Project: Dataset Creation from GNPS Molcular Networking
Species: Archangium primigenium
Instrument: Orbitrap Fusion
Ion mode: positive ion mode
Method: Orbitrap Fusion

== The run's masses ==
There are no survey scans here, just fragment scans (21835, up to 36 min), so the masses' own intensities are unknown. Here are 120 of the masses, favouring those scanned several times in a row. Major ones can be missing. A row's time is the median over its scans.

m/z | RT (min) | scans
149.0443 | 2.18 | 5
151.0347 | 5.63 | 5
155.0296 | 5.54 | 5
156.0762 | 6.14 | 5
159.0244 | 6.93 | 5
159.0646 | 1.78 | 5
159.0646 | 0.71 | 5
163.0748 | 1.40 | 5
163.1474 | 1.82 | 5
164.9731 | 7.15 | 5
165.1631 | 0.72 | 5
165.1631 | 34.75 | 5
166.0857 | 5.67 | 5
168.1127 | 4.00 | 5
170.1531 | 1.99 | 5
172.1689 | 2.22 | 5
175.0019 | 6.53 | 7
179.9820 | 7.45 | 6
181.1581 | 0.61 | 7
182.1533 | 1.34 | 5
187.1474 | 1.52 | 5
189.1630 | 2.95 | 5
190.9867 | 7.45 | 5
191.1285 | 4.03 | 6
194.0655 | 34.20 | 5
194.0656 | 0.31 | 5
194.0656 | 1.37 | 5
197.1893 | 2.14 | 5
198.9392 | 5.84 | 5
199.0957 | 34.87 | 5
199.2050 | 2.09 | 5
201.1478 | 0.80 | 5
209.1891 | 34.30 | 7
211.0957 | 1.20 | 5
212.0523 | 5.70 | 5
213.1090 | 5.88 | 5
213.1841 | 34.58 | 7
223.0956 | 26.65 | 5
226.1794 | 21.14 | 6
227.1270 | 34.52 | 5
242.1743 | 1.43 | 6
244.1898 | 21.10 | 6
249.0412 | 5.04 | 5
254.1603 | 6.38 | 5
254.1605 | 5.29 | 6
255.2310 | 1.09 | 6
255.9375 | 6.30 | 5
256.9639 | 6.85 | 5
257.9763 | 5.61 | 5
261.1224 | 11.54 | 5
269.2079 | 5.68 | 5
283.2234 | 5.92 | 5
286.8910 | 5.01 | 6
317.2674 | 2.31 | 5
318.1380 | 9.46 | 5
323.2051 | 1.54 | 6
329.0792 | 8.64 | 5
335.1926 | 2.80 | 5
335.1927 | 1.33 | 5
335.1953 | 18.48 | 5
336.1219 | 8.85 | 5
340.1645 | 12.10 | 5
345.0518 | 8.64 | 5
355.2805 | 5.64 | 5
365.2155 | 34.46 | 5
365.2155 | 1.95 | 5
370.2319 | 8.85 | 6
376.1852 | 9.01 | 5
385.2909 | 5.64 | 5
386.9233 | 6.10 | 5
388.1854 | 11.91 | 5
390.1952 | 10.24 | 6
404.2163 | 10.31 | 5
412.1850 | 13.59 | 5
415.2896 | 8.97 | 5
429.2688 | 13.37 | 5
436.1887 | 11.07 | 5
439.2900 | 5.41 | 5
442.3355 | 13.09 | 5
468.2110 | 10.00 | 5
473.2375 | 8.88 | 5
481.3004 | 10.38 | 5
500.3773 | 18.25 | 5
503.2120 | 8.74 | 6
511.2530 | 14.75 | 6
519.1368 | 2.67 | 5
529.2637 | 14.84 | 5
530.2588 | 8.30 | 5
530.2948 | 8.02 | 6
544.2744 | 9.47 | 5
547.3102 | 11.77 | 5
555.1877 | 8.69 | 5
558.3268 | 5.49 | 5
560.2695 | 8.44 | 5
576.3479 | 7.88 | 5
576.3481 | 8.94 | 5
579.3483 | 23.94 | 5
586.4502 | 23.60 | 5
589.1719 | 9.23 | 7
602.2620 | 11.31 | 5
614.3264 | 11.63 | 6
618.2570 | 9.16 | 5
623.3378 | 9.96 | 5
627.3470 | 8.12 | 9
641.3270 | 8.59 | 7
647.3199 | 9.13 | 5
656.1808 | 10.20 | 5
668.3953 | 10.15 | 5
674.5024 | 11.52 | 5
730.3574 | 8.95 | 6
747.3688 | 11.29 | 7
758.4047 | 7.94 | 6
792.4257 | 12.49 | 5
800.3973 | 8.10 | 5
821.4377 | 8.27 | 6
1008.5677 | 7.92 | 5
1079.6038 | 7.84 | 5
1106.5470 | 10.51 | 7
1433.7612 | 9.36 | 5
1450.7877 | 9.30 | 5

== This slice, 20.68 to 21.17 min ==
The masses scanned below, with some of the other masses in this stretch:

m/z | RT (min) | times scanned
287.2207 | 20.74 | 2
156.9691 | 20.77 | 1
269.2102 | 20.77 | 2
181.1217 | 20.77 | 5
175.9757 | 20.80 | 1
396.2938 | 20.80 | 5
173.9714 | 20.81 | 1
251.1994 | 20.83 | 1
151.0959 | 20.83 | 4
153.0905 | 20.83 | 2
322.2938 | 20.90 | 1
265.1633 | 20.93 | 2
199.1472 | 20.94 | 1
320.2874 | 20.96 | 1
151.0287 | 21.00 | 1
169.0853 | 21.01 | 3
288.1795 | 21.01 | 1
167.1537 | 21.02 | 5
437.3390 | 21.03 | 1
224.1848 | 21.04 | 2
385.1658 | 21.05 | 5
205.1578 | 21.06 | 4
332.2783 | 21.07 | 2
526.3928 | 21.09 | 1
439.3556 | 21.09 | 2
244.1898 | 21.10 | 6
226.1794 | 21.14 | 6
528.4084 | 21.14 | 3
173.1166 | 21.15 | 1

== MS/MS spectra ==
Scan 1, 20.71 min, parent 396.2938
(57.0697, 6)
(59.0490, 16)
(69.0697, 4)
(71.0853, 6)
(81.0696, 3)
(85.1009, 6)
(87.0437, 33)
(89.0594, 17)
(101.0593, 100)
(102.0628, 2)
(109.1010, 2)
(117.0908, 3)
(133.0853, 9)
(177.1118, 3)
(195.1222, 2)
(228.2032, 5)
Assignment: C19H42NO7+; most likely C19H38O7 as [M+NH4]+. No structure assigned. (p = 0.85).
Peak assignments: 57.0697 = C4H9+; 59.0490 = C3H7O+; 71.0853 = C5H11+; 85.1009 = C6H13+; 87.0437 = C4H7O2+; 89.0594 = C4H9O2+; 101.0593 = C5H9O2+; 133.0853 = C6H13O3+

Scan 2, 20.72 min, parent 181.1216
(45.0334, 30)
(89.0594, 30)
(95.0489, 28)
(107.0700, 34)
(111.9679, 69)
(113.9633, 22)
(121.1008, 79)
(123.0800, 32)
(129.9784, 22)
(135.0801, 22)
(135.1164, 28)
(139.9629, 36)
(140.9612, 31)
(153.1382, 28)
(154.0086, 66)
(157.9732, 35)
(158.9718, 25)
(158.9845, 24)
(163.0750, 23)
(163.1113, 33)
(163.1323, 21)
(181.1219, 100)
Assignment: C11H17O2+; most likely C11H16O2 as [M+H]+. No structure assigned.

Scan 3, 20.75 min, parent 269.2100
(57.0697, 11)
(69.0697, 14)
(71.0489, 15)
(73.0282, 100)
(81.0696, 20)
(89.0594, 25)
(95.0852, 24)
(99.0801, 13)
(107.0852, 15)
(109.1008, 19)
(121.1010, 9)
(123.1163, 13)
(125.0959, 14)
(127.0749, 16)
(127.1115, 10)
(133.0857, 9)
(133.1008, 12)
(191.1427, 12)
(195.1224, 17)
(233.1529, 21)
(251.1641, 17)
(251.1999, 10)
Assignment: Composition C16H29O3+; not identified further. (p = 0.97).
Peak assignments: 57.0697 = C4H9+; 69.0697 = C5H9+; 71.0489 = C4H7O+; 73.0282 = C3H5O2+; 81.0696 = C6H9+; 95.0852 = C7H11+; 99.0801 = C6H11O+; 107.0852 = C8H11+; 109.1008 = C8H13+; 121.1010 = C9H13+; 123.1163 = C9H15+; 125.0959 = C8H13O+; 127.0749 = C7H11O2+; 127.1115 = C8H15O+; 133.1008 = C10H13+; 191.1427 = C13H19O+; 251.1999 = C16H27O2+ (H2O lost)

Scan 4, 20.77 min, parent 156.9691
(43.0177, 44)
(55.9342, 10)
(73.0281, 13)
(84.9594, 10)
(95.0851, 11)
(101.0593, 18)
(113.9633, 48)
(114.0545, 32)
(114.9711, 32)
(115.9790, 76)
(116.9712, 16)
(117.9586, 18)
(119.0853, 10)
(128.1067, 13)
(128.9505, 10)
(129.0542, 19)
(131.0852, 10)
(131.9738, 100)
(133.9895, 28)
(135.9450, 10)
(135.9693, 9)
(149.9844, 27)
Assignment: Reads as iron adduct ion (FeC3H5N2O2+). (p = 0.97)

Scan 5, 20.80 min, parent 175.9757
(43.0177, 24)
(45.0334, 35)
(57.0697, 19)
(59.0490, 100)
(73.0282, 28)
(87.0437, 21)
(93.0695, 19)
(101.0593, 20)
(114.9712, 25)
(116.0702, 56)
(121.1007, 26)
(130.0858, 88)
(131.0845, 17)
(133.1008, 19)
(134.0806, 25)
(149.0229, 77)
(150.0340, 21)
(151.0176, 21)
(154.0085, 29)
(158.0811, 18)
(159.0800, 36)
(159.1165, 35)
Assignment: Low-mass fragments fit 43.0177 C2H3O+. No formula scored well. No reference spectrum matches.

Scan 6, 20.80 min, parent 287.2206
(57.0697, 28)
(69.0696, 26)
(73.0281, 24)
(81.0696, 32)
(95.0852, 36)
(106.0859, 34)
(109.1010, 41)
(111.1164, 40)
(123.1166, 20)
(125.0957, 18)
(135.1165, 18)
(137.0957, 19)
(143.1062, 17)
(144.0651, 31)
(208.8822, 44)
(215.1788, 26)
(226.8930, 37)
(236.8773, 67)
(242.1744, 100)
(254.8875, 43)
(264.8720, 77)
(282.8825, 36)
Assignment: C16H31O4+; most likely C16H30O4 as [M+H]+. No structure assigned. Some main peaks are unassigned, so the spectrum may be mixed.

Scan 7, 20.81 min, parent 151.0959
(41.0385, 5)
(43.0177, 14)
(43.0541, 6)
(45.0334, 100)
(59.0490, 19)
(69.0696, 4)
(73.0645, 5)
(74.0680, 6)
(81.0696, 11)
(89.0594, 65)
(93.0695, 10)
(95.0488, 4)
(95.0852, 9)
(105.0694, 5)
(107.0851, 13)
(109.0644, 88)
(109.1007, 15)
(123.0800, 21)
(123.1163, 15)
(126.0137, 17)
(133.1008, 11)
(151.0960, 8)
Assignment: Composition C6H15O4+; not identified further. Possibly formed in the source.

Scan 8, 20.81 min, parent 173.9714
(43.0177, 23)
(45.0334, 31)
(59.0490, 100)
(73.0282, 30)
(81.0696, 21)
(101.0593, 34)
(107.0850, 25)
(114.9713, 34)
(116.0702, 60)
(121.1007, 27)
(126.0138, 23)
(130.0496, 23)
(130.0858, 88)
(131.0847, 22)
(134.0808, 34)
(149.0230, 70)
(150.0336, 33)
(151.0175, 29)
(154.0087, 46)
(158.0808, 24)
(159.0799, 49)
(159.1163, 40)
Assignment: No formula scored well. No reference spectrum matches.

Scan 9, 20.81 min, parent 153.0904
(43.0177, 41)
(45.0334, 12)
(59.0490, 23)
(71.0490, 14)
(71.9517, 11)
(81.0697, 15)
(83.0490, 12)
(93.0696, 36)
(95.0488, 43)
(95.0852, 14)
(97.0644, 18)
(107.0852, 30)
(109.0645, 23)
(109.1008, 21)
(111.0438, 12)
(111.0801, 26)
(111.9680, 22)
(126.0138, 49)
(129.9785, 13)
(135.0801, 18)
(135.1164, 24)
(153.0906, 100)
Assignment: C9H13O2+; most likely C9H12O2 as [M+H]+. No structure assigned. (p = 0.94).
Peak assignments: 43.0177 = C2H3O+; 45.0334 = C2H5O+; 59.0490 = C3H7O+ (C6H6O lost); 71.0490 = C4H7O+ (C5H6O lost); 81.0697 = C6H9+ (C3H4O2 lost); 83.0490 = C5H7O+ (C4H6O lost); 93.0696 = C7H9+ (C2H4O2 lost); 95.0488 = C6H7O+ (C3H6O lost); 95.0852 = C7H11+ (C2H2O2 lost); 97.0644 = C6H9O+ (C3H4O lost); 107.0852 = C8H11+ (CH2O2 lost); 109.0645 = C7H9O+ (C2H4O lost); 109.1008 = C8H13+ (CO2 lost); 111.0438 = C6H7O2+ (C3H6 lost); 111.0801 = C7H11O+ (C2H2O lost); 135.0801 = C9H11O+ (H2O lost); 153.0906 = C9H13O2+ precursor

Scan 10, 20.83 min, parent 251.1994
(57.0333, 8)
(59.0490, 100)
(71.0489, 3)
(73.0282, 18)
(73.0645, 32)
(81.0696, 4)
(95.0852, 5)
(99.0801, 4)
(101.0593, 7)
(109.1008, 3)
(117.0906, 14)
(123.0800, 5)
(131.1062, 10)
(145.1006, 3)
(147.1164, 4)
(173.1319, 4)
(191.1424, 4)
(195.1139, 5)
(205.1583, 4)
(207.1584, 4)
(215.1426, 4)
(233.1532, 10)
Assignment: C16H27O2+; most likely C16H26O2 as [M+H]+. No structure assigned. (p = 0.78).
Peak assignments: 57.0333 = C3H5O+; 59.0490 = C3H7O+; 73.0282 = C3H5O2+; 73.0645 = C4H9O+; 95.0852 = C7H11+; 101.0593 = C5H9O2+; 117.0906 = C6H13O2+; 123.0800 = C8H11O+; 131.1062 = C7H15O2+

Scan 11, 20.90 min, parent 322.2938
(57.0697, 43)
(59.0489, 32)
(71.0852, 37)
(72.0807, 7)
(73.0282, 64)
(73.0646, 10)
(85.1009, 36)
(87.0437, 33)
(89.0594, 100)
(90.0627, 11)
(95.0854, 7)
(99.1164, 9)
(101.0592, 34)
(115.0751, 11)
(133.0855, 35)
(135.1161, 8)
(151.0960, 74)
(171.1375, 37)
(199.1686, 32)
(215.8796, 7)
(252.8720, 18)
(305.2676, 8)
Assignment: C17H40NO4+; most likely C17H36O4 as [M+NH4]+. No structure assigned. (p = 0.97).
Peak assignments: 57.0697 = C4H9+; 59.0489 = C3H7O+; 71.0852 = C5H11+; 73.0282 = C3H5O2+; 73.0646 = C4H9O+; 85.1009 = C6H13+; 87.0437 = C4H7O2+; 95.0854 = C7H11+; 99.1164 = C7H15+; 101.0592 = C5H9O2+; 115.0751 = C6H11O2+; 135.1161 = C10H15+; 151.0960 = C6H15O4+; 171.1375 = C10H19O2+; 305.2676 = C17H37O4+ (NH3 lost)

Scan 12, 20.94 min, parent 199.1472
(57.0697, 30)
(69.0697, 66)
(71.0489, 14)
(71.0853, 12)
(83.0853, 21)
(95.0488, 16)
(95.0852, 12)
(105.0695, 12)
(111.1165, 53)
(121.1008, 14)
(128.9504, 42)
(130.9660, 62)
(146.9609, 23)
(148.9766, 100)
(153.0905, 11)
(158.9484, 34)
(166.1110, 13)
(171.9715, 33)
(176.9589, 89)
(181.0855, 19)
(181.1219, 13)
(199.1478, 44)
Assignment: Best ion formula, uncertain: C15H19+. Some main peaks are unassigned, so the spectrum may be mixed.

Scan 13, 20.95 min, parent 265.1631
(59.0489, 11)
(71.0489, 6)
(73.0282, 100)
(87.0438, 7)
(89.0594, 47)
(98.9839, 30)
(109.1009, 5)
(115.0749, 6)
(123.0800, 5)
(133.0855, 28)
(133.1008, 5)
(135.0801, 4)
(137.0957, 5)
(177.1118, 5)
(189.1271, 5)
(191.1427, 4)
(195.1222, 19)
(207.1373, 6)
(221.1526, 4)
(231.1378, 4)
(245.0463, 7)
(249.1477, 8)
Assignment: C12H25O6+; most likely C12H24O6 as [M+H]+. No structure assigned. (p = 0.78).
Peak assignments: 59.0489 = C3H7O+; 71.0489 = C4H7O+; 73.0282 = C3H5O2+; 87.0438 = C4H7O2+; 89.0594 = C4H9O2+; 109.1009 = C8H13+; 115.0749 = C6H11O2+; 123.0800 = C8H11O+; 133.0855 = C6H13O3+; 133.1008 = C10H13+; 135.0801 = C9H11O+; 137.0957 = C9H13O+; 177.1118 = C8H17O4+ (C4H8O2 lost); 195.1222 = C8H19O5+ (C4H6O lost)

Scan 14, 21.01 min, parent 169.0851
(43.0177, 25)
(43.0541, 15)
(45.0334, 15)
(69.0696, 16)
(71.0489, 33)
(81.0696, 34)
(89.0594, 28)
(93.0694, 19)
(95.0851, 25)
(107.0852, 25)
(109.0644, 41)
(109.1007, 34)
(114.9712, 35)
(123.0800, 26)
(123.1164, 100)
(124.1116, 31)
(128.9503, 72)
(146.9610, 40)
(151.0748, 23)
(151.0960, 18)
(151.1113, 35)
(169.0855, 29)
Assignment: C9H13O3+; most likely C9H12O3 as [M+H]+. No structure assigned. (p = 0.96).
Peak assignments: 43.0177 = C2H3O+; 43.0541 = C3H7+; 45.0334 = C2H5O+; 69.0696 = C5H9+; 71.0489 = C4H7O+ (C5H6O2 lost); 81.0696 = C6H9+ (C3H4O3 lost); 89.0594 = C4H9O2+ (C5H4O lost); 93.0694 = C7H9+ (C2H4O3 lost); 95.0851 = C7H11+ (C2H2O3 lost); 107.0852 = C8H11+ (CH2O3 lost); 109.0644 = C7H9O+ (C2H4O2 lost); 123.0800 = C8H11O+ (CH2O2 lost); 151.0748 = C9H11O2+ (H2O lost); 169.0855 = C9H13O3+ precursor

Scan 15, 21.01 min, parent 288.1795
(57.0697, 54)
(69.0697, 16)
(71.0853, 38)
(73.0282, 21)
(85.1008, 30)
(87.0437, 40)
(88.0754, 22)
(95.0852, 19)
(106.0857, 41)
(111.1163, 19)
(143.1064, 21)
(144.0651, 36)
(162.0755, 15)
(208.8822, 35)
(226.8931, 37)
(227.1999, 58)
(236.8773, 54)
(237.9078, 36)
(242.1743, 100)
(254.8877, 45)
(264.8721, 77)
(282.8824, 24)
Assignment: C14H26NO5+; most likely C14H25NO5 as [M+H]+. No structure assigned. (p = 0.87).
Peak assignments: 57.0697 = C4H9+; 69.0697 = C5H9+; 71.0853 = C5H11+; 73.0282 = C3H5O2+; 85.1008 = C6H13+; 87.0437 = C4H7O2+; 88.0754 = C4H10NO+; 95.0852 = C7H11+; 106.0857 = C4H12NO2+; 111.1163 = C8H15+; 143.1064 = C8H15O2+; 144.0651 = C6H10NO3+; 162.0755 = C6H12NO4+; 242.1743 = C13H24NO3+ (CH2O2 lost)

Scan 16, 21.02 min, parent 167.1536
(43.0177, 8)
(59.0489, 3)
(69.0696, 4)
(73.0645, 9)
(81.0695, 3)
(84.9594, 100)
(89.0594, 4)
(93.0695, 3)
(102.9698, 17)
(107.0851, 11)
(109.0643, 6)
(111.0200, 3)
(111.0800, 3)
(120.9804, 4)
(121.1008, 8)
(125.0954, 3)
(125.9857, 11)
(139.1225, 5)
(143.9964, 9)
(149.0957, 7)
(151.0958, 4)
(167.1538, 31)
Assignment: Best ion formula, uncertain: C10H19N2+. This spectrum alone may not be enough to confirm it. Some main peaks are unassigned, so the spectrum may be mixed.

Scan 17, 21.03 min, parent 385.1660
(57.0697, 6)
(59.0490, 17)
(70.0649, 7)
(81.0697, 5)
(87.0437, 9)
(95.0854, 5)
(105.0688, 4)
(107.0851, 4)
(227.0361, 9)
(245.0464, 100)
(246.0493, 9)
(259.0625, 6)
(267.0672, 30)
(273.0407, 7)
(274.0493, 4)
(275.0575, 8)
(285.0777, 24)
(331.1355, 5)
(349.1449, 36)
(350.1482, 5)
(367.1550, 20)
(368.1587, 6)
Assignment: Mass differences fit H2O to 367.1550, 2 H2O to 349.1449. Formula candidates: C22H26ClN2O2+, score 0.63; C19H29O6S+, score 0.28. If right, neutral C22H25ClN2O2, [M+H]+. Assuming C22H26ClN2O2+: assigned product ions: 367.1550 C22H24ClN2O+, 349.1449 C22H22ClN2+, 285.0777 C16H14ClN2O+, 275.0575 C14H12ClN2O2+, 273.0407 C14H10ClN2O2+, 267.0672 C16H12ClN2+, 259.0625 C14H12ClN2O+, 245.0464 C13H10ClN2O+, 227.0361 C13H8ClN2+, 107.0851 C8H11+, 105.0688 C8H9+, 95.0854 C7H11+, 87.0437 C4H7O2+, 81.0697 C6H9+, 70.0649 C4H8N+, 59.0490 C3H7O+, 57.0697 C4H9+. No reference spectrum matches.

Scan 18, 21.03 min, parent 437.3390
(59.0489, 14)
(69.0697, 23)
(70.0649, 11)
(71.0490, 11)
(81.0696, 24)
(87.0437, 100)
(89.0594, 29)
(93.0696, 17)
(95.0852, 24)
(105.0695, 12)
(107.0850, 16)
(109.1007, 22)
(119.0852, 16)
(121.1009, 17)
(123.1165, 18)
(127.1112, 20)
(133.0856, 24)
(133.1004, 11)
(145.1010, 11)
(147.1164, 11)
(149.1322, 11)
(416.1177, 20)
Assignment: Low-mass fragments fit 149.1322 C11H17+, 147.1164 C11H15+, 145.1010 C11H13+, 133.1004 C10H13+, 133.0856 C6H13O3+, 127.1112 C8H15O+, 123.1165 C9H15+, 121.1009 C9H13+, 119.0852 C9H11+, 109.1007 C8H13+, 107.0850 C8H11+, 105.0695 C8H9+, 95.0852 C7H11+, 93.0696 C7H9+, 89.0594 C4H9O2+, 87.0437 C4H7O2+, 81.0696 C6H9+, 71.0490 C4H7O+, 70.0649 C4H8N+, 69.0697 C5H9+, 59.0489 C3H7O+. Possible markers: 133.0856 (polyethylene glycol unit), 89.0594 (polyethylene glycol unit). No formula scored well. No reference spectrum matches.

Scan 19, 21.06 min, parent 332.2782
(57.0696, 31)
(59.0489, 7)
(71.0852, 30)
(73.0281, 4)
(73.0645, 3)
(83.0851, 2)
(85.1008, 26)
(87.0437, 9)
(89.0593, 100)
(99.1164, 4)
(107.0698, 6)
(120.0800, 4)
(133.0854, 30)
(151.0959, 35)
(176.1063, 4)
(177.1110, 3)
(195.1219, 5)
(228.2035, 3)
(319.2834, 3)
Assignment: Best ion formula, uncertain: C18H38NO4+. This ion alone may not settle the call. (p = 0.89).
Peak assignments: 57.0696 = C4H9+; 59.0489 = C3H7O+; 71.0852 = C5H11+; 85.1008 = C6H13+; 87.0437 = C4H7O2+; 99.1164 = C7H15+; 107.0698 = C4H11O3+; 120.0800 = C8H10N+; 151.0959 = C6H15O4+

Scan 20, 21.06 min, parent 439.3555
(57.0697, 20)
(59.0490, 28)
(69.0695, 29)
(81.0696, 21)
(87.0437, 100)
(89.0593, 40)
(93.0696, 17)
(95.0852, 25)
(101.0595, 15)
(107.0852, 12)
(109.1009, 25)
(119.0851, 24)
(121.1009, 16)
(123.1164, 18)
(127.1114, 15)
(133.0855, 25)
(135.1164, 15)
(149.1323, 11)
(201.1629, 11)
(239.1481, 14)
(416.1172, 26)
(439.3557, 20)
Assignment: Composition C30H47O2+; not identified further. (p = 1.00).
Peak assignments: 57.0697 = C4H9+; 59.0490 = C3H7O+; 69.0695 = C5H9+; 81.0696 = C6H9+; 87.0437 = C4H7O2+; 93.0696 = C7H9+; 95.0852 = C7H11+; 101.0595 = C5H9O2+; 107.0852 = C8H11+; 109.1009 = C8H13+; 119.0851 = C9H11+; 121.1009 = C9H13+; 123.1164 = C9H15+; 127.1114 = C8H15O+; 135.1164 = C10H15+; 149.1323 = C11H17+; 201.1629 = C15H21+; 439.3557 = C30H47O2+ precursor

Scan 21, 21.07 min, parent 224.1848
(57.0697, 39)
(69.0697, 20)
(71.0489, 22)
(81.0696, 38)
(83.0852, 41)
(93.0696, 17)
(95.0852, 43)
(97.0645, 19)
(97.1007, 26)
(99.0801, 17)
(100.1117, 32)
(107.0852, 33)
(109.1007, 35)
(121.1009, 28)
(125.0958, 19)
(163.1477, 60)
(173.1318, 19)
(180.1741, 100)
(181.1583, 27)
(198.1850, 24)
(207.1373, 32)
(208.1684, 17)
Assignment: Best ion formula, uncertain: C10H26NO4+. This ion alone may not settle the call. (p = 0.75).
Peak assignments: 57.0697 = C4H9+; 69.0697 = C5H9+; 71.0489 = C4H7O+; 81.0696 = C6H9+; 83.0852 = C6H11+; 93.0696 = C7H9+; 95.0852 = C7H11+; 97.0645 = C6H9O+; 97.1007 = C7H13+; 99.0801 = C6H11O+; 107.0852 = C8H11+; 109.1007 = C8H13+; 121.1009 = C9H13+; 125.0958 = C8H13O+

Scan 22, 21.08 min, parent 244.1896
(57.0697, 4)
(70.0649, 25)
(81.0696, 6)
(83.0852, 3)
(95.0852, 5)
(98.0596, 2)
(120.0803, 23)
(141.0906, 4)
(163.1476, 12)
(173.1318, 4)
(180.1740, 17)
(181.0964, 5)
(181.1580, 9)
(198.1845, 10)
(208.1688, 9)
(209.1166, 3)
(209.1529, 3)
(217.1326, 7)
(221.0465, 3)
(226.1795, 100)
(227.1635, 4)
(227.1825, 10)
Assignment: C13H26NO3+; most likely C13H25NO3 as [M+H]+. No structure assigned. (p = 0.94).
Peak assignments: 57.0697 = C4H9+; 70.0649 = C4H8N+; 81.0696 = C6H9+; 95.0852 = C7H11+; 120.0803 = C8H10N+; 141.0906 = C8H13O2+; 163.1476 = C12H19+; 173.1318 = C13H17+; 180.1740 = C12H22N+ (CH2O2 + H2O lost); 181.1580 = C12H21O+ (CH5NO2 lost); 198.1845 = C12H24NO+ (CH2O2 lost); 208.1688 = C13H22NO+ (2 H2O lost); 226.1795 = C13H24NO2+ (H2O lost)

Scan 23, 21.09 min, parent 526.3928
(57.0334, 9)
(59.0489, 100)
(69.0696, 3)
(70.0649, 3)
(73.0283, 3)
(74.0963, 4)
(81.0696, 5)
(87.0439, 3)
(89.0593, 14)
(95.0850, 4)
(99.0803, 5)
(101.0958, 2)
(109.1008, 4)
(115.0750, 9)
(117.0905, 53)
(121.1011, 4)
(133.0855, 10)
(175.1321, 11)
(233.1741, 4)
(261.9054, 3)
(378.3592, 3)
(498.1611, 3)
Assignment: Formula candidates: C26H56NO9+, score 0.70. If right, neutral C26H52O9, [M+NH4]+. Assuming C26H56NO9+: fragments: 175.1321 C9H19O3+, 133.0855 C6H13O3+, 117.0905 C6H13O2+, 115.0750 C6H11O2+, 99.0803 C6H11O+, 89.0593 C4H9O2+, 81.0696 C6H9+, 59.0489 C3H7O+, 57.0334 C3H5O+. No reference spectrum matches.

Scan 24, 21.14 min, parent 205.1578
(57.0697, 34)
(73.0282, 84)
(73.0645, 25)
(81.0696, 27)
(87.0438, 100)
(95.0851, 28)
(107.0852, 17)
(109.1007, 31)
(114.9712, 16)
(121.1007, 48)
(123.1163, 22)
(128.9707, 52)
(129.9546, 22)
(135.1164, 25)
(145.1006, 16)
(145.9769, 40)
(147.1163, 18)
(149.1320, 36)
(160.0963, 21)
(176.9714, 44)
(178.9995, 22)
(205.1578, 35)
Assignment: Composition C14H21O+; not identified further.

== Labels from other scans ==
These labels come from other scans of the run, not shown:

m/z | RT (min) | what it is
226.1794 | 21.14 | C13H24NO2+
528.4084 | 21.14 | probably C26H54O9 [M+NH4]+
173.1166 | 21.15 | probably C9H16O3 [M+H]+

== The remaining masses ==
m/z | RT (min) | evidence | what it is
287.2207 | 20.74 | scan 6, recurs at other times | probably C16H30O4 [M+H]+ (the spectrum may be mixed) (perhaps background, or a peak's tail)
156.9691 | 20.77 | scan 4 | probably an iron adduct ion
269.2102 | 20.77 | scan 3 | C16H29O3+
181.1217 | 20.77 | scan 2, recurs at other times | probably C11H16O2 [M+H]+ (perhaps background, or a peak's tail)
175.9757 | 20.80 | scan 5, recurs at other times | unknown (perhaps background, or a peak's tail)
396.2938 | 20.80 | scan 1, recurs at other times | probably C19H38O7 [M+NH4]+ (perhaps background, or a peak's tail)
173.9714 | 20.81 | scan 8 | unknown
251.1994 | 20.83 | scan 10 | probably C16H26O2 [M+H]+
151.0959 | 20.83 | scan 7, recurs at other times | probably C6H15O4+ (perhaps background, or a peak's tail)
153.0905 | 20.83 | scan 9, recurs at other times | probably C9H12O2 [M+H]+ (perhaps background, or a peak's tail)
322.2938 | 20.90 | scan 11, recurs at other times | probably C17H36O4 [M+NH4]+ (perhaps background, or a peak's tail)
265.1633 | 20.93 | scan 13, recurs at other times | probably C12H24O6 [M+H]+ (perhaps background, or a peak's tail)
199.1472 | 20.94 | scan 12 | tentatively C15H19+ (the spectrum may be mixed)
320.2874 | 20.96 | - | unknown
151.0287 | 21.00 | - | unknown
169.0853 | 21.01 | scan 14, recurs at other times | probably C9H12O3 [M+H]+ (perhaps background, or a peak's tail)
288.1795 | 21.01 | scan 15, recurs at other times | probably C14H25NO5 [M+H]+ (perhaps background, or a peak's tail)
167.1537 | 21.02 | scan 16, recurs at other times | tentatively C10H19N2+ (the spectrum may be mixed) (perhaps background, or a peak's tail)
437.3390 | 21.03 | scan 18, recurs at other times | unknown (perhaps background, or a peak's tail)
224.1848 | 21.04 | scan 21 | tentatively C10H26NO4+
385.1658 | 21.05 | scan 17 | unknown
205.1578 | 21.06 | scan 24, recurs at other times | probably C14H21O+ (perhaps background, or a peak's tail)
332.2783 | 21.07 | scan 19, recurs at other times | tentatively C18H38NO4+ (perhaps background, or a peak's tail)
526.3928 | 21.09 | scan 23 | unknown
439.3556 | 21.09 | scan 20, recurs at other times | C30H47O2+ (perhaps background, or a peak's tail)
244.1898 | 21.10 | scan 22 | probably C13H25NO3 [M+H]+